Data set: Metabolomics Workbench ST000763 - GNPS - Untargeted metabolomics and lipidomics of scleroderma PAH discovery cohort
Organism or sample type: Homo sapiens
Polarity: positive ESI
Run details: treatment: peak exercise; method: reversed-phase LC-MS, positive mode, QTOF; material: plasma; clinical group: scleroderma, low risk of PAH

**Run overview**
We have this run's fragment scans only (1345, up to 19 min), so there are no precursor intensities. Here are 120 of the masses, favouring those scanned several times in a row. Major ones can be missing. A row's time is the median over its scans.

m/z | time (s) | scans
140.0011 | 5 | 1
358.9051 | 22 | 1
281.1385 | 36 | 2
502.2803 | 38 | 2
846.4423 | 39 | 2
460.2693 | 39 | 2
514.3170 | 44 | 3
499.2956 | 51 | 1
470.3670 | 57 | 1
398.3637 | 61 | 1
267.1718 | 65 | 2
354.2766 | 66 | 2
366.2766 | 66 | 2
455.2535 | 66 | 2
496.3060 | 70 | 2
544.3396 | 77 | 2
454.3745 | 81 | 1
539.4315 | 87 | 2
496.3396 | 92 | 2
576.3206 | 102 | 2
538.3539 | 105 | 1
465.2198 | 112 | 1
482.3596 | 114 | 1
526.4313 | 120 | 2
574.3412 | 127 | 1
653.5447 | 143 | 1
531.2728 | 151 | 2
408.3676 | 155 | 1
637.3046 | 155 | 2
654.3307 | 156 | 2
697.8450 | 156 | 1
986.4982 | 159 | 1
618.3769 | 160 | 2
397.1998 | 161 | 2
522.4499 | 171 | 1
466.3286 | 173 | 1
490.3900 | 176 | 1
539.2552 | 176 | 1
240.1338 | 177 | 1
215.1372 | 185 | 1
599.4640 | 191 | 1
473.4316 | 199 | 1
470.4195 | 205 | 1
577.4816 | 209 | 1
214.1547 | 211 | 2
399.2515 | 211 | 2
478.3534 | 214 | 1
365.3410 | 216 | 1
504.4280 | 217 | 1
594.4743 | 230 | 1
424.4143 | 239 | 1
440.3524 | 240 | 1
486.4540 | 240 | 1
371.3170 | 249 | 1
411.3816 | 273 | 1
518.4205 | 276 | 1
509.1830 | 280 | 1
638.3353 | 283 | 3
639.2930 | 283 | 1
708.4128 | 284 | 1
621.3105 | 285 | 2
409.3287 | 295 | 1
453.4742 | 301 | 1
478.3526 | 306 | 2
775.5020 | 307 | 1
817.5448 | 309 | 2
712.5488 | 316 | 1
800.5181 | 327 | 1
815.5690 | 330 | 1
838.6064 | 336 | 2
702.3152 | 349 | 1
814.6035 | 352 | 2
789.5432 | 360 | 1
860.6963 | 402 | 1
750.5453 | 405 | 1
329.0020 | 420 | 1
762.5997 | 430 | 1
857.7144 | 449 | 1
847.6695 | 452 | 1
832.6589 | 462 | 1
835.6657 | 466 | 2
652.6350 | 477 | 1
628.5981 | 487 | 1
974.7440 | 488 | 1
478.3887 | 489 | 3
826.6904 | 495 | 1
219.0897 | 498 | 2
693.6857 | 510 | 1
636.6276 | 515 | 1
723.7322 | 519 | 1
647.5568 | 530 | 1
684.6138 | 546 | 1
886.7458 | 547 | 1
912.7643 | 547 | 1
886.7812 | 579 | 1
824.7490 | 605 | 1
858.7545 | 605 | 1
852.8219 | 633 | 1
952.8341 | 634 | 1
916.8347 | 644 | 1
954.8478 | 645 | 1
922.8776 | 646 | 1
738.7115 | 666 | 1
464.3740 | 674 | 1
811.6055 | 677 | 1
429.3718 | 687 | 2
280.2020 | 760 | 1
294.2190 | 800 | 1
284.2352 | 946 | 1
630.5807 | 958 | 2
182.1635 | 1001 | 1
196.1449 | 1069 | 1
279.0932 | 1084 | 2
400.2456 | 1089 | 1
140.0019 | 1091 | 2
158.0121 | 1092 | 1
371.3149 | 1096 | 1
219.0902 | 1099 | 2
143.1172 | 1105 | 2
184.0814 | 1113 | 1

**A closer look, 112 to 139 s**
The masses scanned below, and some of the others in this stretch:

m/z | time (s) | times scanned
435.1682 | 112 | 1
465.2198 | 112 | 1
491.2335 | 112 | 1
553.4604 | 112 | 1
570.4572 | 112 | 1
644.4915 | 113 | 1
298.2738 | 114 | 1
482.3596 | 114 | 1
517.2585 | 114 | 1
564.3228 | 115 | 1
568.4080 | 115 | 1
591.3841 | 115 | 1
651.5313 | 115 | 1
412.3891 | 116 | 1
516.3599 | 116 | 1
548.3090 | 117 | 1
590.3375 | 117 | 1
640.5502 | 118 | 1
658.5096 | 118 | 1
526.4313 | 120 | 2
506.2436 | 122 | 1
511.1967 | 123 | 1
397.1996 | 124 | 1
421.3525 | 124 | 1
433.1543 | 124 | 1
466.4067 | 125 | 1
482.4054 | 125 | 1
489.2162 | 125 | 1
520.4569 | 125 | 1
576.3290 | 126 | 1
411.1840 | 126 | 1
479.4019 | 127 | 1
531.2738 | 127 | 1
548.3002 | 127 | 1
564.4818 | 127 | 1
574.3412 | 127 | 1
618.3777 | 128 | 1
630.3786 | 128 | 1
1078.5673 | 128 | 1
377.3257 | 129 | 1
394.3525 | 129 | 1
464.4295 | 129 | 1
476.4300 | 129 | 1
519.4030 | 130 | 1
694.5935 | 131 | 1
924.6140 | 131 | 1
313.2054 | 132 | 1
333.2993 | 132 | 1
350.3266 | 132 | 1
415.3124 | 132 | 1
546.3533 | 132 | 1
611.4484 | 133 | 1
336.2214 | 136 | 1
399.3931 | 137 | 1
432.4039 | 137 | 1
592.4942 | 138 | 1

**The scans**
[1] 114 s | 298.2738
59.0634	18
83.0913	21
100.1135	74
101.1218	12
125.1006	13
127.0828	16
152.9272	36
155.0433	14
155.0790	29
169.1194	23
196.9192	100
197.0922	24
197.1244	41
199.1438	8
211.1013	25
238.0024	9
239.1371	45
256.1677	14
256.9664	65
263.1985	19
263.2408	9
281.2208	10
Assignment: Small ions: 100.1135 C6H14N+. No formula scored well. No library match.

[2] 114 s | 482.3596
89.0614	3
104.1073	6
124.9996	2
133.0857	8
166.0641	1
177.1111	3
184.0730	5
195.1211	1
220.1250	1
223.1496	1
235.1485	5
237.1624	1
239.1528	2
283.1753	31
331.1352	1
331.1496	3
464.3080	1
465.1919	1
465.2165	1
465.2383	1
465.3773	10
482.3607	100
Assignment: Best ion formula, uncertain: C24H53NO6P+.

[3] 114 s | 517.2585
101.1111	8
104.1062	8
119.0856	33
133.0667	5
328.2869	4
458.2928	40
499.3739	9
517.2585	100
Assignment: Small ions: 119.0856 C9H11+, 104.1062 C5H14NO+. Commonly read as 104.1062 (choline), though other structures fit. No formula scored well. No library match.

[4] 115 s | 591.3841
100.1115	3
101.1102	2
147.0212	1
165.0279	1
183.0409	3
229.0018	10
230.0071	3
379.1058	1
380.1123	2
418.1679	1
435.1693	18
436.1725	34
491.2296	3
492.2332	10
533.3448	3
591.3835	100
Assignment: Best ion formula, uncertain: C29H60KO9+. This ion alone may not settle the call.

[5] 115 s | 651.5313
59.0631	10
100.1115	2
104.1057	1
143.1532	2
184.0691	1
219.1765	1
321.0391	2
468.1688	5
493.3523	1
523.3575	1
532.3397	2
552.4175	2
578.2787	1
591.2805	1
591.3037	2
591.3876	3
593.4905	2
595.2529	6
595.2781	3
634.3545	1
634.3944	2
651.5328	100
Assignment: Best ion formula, uncertain: C38H71N2O6+. This ion alone may not settle the call.

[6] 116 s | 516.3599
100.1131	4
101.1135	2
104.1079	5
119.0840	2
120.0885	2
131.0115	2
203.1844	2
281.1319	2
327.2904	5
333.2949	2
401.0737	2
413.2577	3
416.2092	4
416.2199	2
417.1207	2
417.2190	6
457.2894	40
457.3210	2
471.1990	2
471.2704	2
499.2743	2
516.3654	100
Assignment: Precursor loses C3H9N to 457.2894. Small ions: 104.1079 C5H14NO+, 100.1131 C6H14N+. No formula scored well. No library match.

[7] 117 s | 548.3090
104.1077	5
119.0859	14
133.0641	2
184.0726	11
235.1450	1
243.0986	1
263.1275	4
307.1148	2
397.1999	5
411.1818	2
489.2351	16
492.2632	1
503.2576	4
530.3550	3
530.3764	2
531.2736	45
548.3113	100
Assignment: Precursor loses C3H9N to 489.2351. Small ions: 119.0859 C9H11+, 104.1077 C5H14NO+. No formula scored well. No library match.

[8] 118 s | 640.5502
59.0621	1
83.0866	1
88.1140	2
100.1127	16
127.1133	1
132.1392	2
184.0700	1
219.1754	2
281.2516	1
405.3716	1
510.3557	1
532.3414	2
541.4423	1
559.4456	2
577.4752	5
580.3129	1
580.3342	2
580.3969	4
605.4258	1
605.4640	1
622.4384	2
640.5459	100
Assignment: Small ions: 132.1392 C7H18NO+, 100.1127 C6H14N+, 83.0866 C6H11+. Candidate ion formulas, none certain: C38H74NO6+ 0.26. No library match.

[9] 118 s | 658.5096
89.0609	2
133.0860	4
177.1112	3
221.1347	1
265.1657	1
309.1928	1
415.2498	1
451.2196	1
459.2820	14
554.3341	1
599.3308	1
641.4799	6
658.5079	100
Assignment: C33H72NO11+; most likely C33H68O11 as [M+NH4]+. No structure assigned.
Annotated peaks: 89.0609 C4H9O2+; 133.0860 C6H13O3+; 177.1112 C8H17O4+; 265.1657 C12H25O6+; 459.2820 C20H43O11+; 641.4799 C33H69O11+ loss of NH3; 658.5079 C33H72NO11+ (precursor)
Ranked candidates for C33H68O11 [M+NH4]+: CCCCCCCCCCCC(C)OCCOCCOCCOCCOCCOCCOCCOCCOCCOCCO (0.28); C13-Alcohol-10-ethoxylate, CCCCCCCCCCCCCOCCOCCOCCOCCOCCOCCOCCOCCOCCOCCO (0.10); not listed (0.62)

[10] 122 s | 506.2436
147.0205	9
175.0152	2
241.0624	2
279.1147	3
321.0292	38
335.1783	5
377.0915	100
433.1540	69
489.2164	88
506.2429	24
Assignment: C23H42NO7P2+; most likely C23H38O7P2 as [M+NH4]+. No structure assigned.
Annotated peaks: 147.0205 C5H8O3P+; 321.0292 C11H15O7P2+; 335.1783 C19H28O3P+; 377.0915 C15H23O7P2+; 433.1540 C19H31O7P2+ loss of C4H11N; 489.2164 C23H39O7P2+ loss of NH3; 506.2429 C23H42NO7P2+ (precursor)
Ranked candidates for C23H38O7P2 [M+NH4]+: CC(C)(C)c1cc(C(C)(C)C)c(OP2OCC3(CO2)COP(=O)(O)OC3)c(C(C)(C)C)c1 (in silico) (0.18); not listed (0.82)

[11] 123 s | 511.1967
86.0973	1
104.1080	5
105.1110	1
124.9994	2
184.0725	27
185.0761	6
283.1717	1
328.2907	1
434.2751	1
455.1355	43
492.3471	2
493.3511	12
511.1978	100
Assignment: Appears at about the same time as scan 10, and the two masses fit one molecule, C23H38O7P2, as [M+NH4]+ there and [M+Na]+ here. Without that clue: Precursor loses C4H8 to 455.1355. Small ions: 104.1080 C5H14NO+. No formula scored well. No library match.

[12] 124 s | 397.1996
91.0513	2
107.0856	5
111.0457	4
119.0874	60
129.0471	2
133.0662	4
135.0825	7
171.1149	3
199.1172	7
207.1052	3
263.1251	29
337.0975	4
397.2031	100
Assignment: Ion formula C24H29O5+; adduct and structure open. A better scan would help confirm this.

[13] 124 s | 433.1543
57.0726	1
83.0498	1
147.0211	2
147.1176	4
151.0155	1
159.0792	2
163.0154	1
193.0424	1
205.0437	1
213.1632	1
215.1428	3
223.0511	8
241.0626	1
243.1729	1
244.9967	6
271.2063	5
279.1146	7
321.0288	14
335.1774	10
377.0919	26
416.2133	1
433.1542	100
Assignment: C24H27NaO4P+; most likely C24H27O4P as [M+Na]+. No structure assigned. This ion alone may not settle the call.
Annotated peaks: 147.1176 C11H15+; 159.0792 C9H12NaO+; 215.1428 C15H19O+; 244.9967 C10H7NaO4P+; 321.0288 C16H11NaO4P+; 377.0919 C20H19NaO4P+ loss of C4H8; 433.1542 C24H27NaO4P+ (precursor)

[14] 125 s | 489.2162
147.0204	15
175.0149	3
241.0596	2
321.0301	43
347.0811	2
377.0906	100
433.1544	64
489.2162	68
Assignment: Comes out with scan 10, and the two masses fit one molecule, C23H38O7P2, as [M+NH4]+ there and [M+H]+ here. That would make the ion C23H39O7P2+.
Annotated peaks: 147.0204 C5H8O3P+; 321.0301 C11H15O7P2+; 377.0906 C15H23O7P2+; 433.1544 C19H31O7P2+ loss of C4H8; 489.2162 C23H39O7P2+ (precursor)

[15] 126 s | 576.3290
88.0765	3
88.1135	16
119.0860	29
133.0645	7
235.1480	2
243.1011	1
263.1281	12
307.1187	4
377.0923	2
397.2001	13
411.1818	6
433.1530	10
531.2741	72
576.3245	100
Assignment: Precursor loses C2H7N to 531.2741. Small ions: 119.0860 C9H11+. Candidate ion formulas, none certain: C28H51NO9P+ 0.27. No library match.

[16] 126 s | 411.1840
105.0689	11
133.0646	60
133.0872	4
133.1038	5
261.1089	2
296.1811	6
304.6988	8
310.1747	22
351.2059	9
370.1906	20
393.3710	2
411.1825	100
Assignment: Best ion formula, uncertain: C24H27O6+.
Annotated peaks: 105.0689 C8H9+; 133.0646 C9H9O+; 411.1825 C24H27O6+ (precursor)
Ranked candidates for C24H26O6 [M+H]+: Cc1cc(C)cc(C(=O)OC2COC3C(OC(=O)c4cc(C)cc(C)c4)COC23)c1 (in silico) (0.14); not listed (0.86)

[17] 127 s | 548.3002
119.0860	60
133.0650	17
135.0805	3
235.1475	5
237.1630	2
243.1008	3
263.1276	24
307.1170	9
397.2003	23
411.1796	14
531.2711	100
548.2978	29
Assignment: C33H42NO6+; most likely C33H38O6 as [M+NH4]+. No structure assigned.
Annotated peaks: 119.0860 C9H11+; 133.0650 C9H9O+; 235.1475 C18H19+; 263.1276 C15H19O4+; 307.1170 C16H19O6+; 397.2003 C24H29O5+; 411.1796 C24H27O6+; 531.2711 C33H39O6+ loss of NH3; 548.2978 C33H42NO6+ (precursor)

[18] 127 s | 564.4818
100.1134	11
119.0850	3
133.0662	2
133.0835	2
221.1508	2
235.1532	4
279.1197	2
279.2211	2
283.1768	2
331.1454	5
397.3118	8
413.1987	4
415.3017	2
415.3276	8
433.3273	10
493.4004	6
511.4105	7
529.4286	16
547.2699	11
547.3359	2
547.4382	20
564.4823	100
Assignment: Small ions: 100.1134 C6H14N+. Candidate ion formulas, none certain: C35H66NO2S+ 0.44. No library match.

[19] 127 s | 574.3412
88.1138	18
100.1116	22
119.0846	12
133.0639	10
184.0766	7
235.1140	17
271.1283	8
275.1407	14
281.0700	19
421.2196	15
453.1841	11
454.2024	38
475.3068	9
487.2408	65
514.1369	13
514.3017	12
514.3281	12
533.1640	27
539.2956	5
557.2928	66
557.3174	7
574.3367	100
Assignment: Precursor loses NH3 to 557.3174. Small ions: 100.1116 C6H14N+. No formula scored well. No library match.

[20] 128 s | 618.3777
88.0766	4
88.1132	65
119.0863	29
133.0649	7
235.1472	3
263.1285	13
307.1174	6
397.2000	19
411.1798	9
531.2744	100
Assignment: Small ions: 119.0863 C9H11+, 88.1132 C5H14N+. Candidate ion formulas, none certain: C38H52NO6+ 0.21. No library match.

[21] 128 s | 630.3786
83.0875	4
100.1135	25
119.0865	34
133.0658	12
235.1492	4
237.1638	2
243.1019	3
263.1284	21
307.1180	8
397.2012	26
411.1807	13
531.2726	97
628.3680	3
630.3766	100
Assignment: Small ions: 119.0865 C9H11+, 100.1135 C6H14N+. Candidate ion formulas, none certain: C39H52NO6+ 0.09. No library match.

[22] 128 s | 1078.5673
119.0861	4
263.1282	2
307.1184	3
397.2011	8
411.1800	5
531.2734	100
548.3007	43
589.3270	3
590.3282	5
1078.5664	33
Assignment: Elutes with scan 17, and together they fit one molecule, C33H38O6, as [M+NH4]+ there and [2M+NH4]+ here. The ion is then C66H80NO12+.

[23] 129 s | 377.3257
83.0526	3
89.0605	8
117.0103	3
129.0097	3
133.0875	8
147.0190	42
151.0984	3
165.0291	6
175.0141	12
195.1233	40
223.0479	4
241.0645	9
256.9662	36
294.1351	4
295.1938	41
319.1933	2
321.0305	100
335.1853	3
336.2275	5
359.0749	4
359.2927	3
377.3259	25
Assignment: Best ion formula, uncertain: C21H45O5+.

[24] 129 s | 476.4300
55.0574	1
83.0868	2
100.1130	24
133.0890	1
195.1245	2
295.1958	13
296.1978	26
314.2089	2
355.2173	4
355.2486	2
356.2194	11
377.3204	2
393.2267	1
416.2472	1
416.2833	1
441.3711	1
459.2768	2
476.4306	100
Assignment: Small ions: 100.1130 C6H14N+, 83.0868 C6H11+. No formula scored well. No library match.

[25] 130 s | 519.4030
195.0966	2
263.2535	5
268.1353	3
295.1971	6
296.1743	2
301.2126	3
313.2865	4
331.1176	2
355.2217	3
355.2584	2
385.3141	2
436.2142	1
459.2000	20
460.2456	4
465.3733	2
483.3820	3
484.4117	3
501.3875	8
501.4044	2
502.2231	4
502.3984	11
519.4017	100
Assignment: Precursor loses 2 H2O to 483.3820, 3 H2O to 465.3733. No formula scored well. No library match.

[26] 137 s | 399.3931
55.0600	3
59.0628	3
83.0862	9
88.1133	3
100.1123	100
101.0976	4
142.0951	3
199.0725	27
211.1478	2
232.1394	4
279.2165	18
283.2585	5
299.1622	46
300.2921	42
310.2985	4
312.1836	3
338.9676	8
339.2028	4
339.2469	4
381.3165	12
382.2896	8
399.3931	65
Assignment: Small ions: 100.1123 C6H14N+, 83.0862 C6H11+. No formula scored well. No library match.

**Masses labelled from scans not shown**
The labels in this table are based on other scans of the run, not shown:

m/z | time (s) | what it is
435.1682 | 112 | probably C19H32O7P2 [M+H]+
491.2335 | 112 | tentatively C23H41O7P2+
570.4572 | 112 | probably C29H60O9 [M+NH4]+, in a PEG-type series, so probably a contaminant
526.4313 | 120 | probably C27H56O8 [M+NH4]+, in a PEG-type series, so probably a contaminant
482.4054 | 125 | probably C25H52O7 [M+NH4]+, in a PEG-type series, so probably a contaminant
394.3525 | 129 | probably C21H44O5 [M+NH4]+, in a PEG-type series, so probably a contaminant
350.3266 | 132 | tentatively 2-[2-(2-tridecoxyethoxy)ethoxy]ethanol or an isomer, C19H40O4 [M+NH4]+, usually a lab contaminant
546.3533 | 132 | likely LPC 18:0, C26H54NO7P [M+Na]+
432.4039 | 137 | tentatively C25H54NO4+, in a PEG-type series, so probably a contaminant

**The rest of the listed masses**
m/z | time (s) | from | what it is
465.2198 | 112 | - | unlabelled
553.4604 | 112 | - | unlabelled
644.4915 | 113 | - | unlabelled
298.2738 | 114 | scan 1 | unlabelled
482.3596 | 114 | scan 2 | tentatively C24H53NO6P+
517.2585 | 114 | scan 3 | unlabelled
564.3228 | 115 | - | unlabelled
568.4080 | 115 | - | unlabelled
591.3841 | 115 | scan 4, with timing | probably [M+K]+ of the molecule that gives 570.4572 (C29H60O9), in a PEG-type series, so probably a contaminant
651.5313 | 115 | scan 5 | tentatively C38H71N2O6+
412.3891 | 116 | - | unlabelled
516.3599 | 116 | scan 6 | unlabelled
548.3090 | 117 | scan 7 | unlabelled
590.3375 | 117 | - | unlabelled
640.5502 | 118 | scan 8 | unlabelled
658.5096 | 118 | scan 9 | probably C33H68O11 [M+NH4]+
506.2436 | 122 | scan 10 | probably C23H38O7P2 [M+NH4]+
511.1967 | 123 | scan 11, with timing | probably [M+Na]+ of the molecule that gives 506.2436 (C23H38O7P2)
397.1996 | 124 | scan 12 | probably C24H29O5+
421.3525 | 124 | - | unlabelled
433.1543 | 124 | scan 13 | probably C24H27O4P [M+Na]+
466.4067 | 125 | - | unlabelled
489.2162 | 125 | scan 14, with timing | probably [M+H]+ of the molecule that gives 506.2436 (C23H38O7P2)
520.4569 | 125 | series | probably a PEG-type polymer or detergent, in a series with steps of C2H4O
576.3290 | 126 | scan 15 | unlabelled
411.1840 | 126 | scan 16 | tentatively C24H27O6+
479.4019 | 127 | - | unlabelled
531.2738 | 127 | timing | probably [M+H]+ of the molecule that gives 548.3002 (C33H38O6)
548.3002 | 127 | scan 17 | probably C33H38O6 [M+NH4]+
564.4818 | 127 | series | probably a PEG-type polymer or detergent, in a series with steps of C2H4O
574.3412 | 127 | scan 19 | unlabelled
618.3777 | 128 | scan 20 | unlabelled
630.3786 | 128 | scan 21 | unlabelled
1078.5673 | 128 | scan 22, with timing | probably [2M+NH4]+ of the molecule that gives 548.3002 (C33H38O6)
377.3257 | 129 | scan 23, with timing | probably [M+H]+ of the molecule that gives 394.3525 (C21H44O5), in a PEG-type series, so probably a contaminant
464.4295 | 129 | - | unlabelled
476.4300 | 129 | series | probably a PEG-type polymer or detergent, in a series with steps of C2H4O
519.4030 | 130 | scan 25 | unlabelled
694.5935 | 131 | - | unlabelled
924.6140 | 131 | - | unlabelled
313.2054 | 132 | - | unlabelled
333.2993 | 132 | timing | probably [M+H]+ of the molecule that gives 350.3266 (tentatively 2-[2-(2-tridecoxyethoxy)ethoxy]ethanol or an isomer), usually a lab contaminant
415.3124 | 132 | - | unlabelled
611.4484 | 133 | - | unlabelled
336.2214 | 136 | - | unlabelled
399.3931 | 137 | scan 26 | unlabelled
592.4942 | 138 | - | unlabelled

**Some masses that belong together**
- At 112 s, 2 masses probably come from one molecule, C29H60O9, in a PEG-type series, so probably a contaminant: 570.4572 [M+NH4]+ and 591.3841 [M+K]+.
- At 122 s, 3 masses probably come from one molecule, C23H38O7P2: 506.2436 [M+NH4]+, 489.2162 [M+H]+ and 511.1967 [M+Na]+.
- At 127 s, 3 masses probably come from one molecule, C33H38O6: 548.3002 [M+NH4]+, 531.2738 [M+H]+ and 1078.5673 [2M+NH4]+.
- At 129 s, 2 masses probably come from one molecule, C21H44O5, in a PEG-type series, so probably a contaminant: 394.3525 [M+NH4]+ and 377.3257 [M+H]+.
- At 132 s, 2 masses probably come from one molecule, tentatively 2-[2-(2-tridecoxyethoxy)ethoxy]ethanol or an isomer (C19H40O4), usually a lab contaminant: 350.3266 [M+NH4]+ and 333.2993 [M+H]+.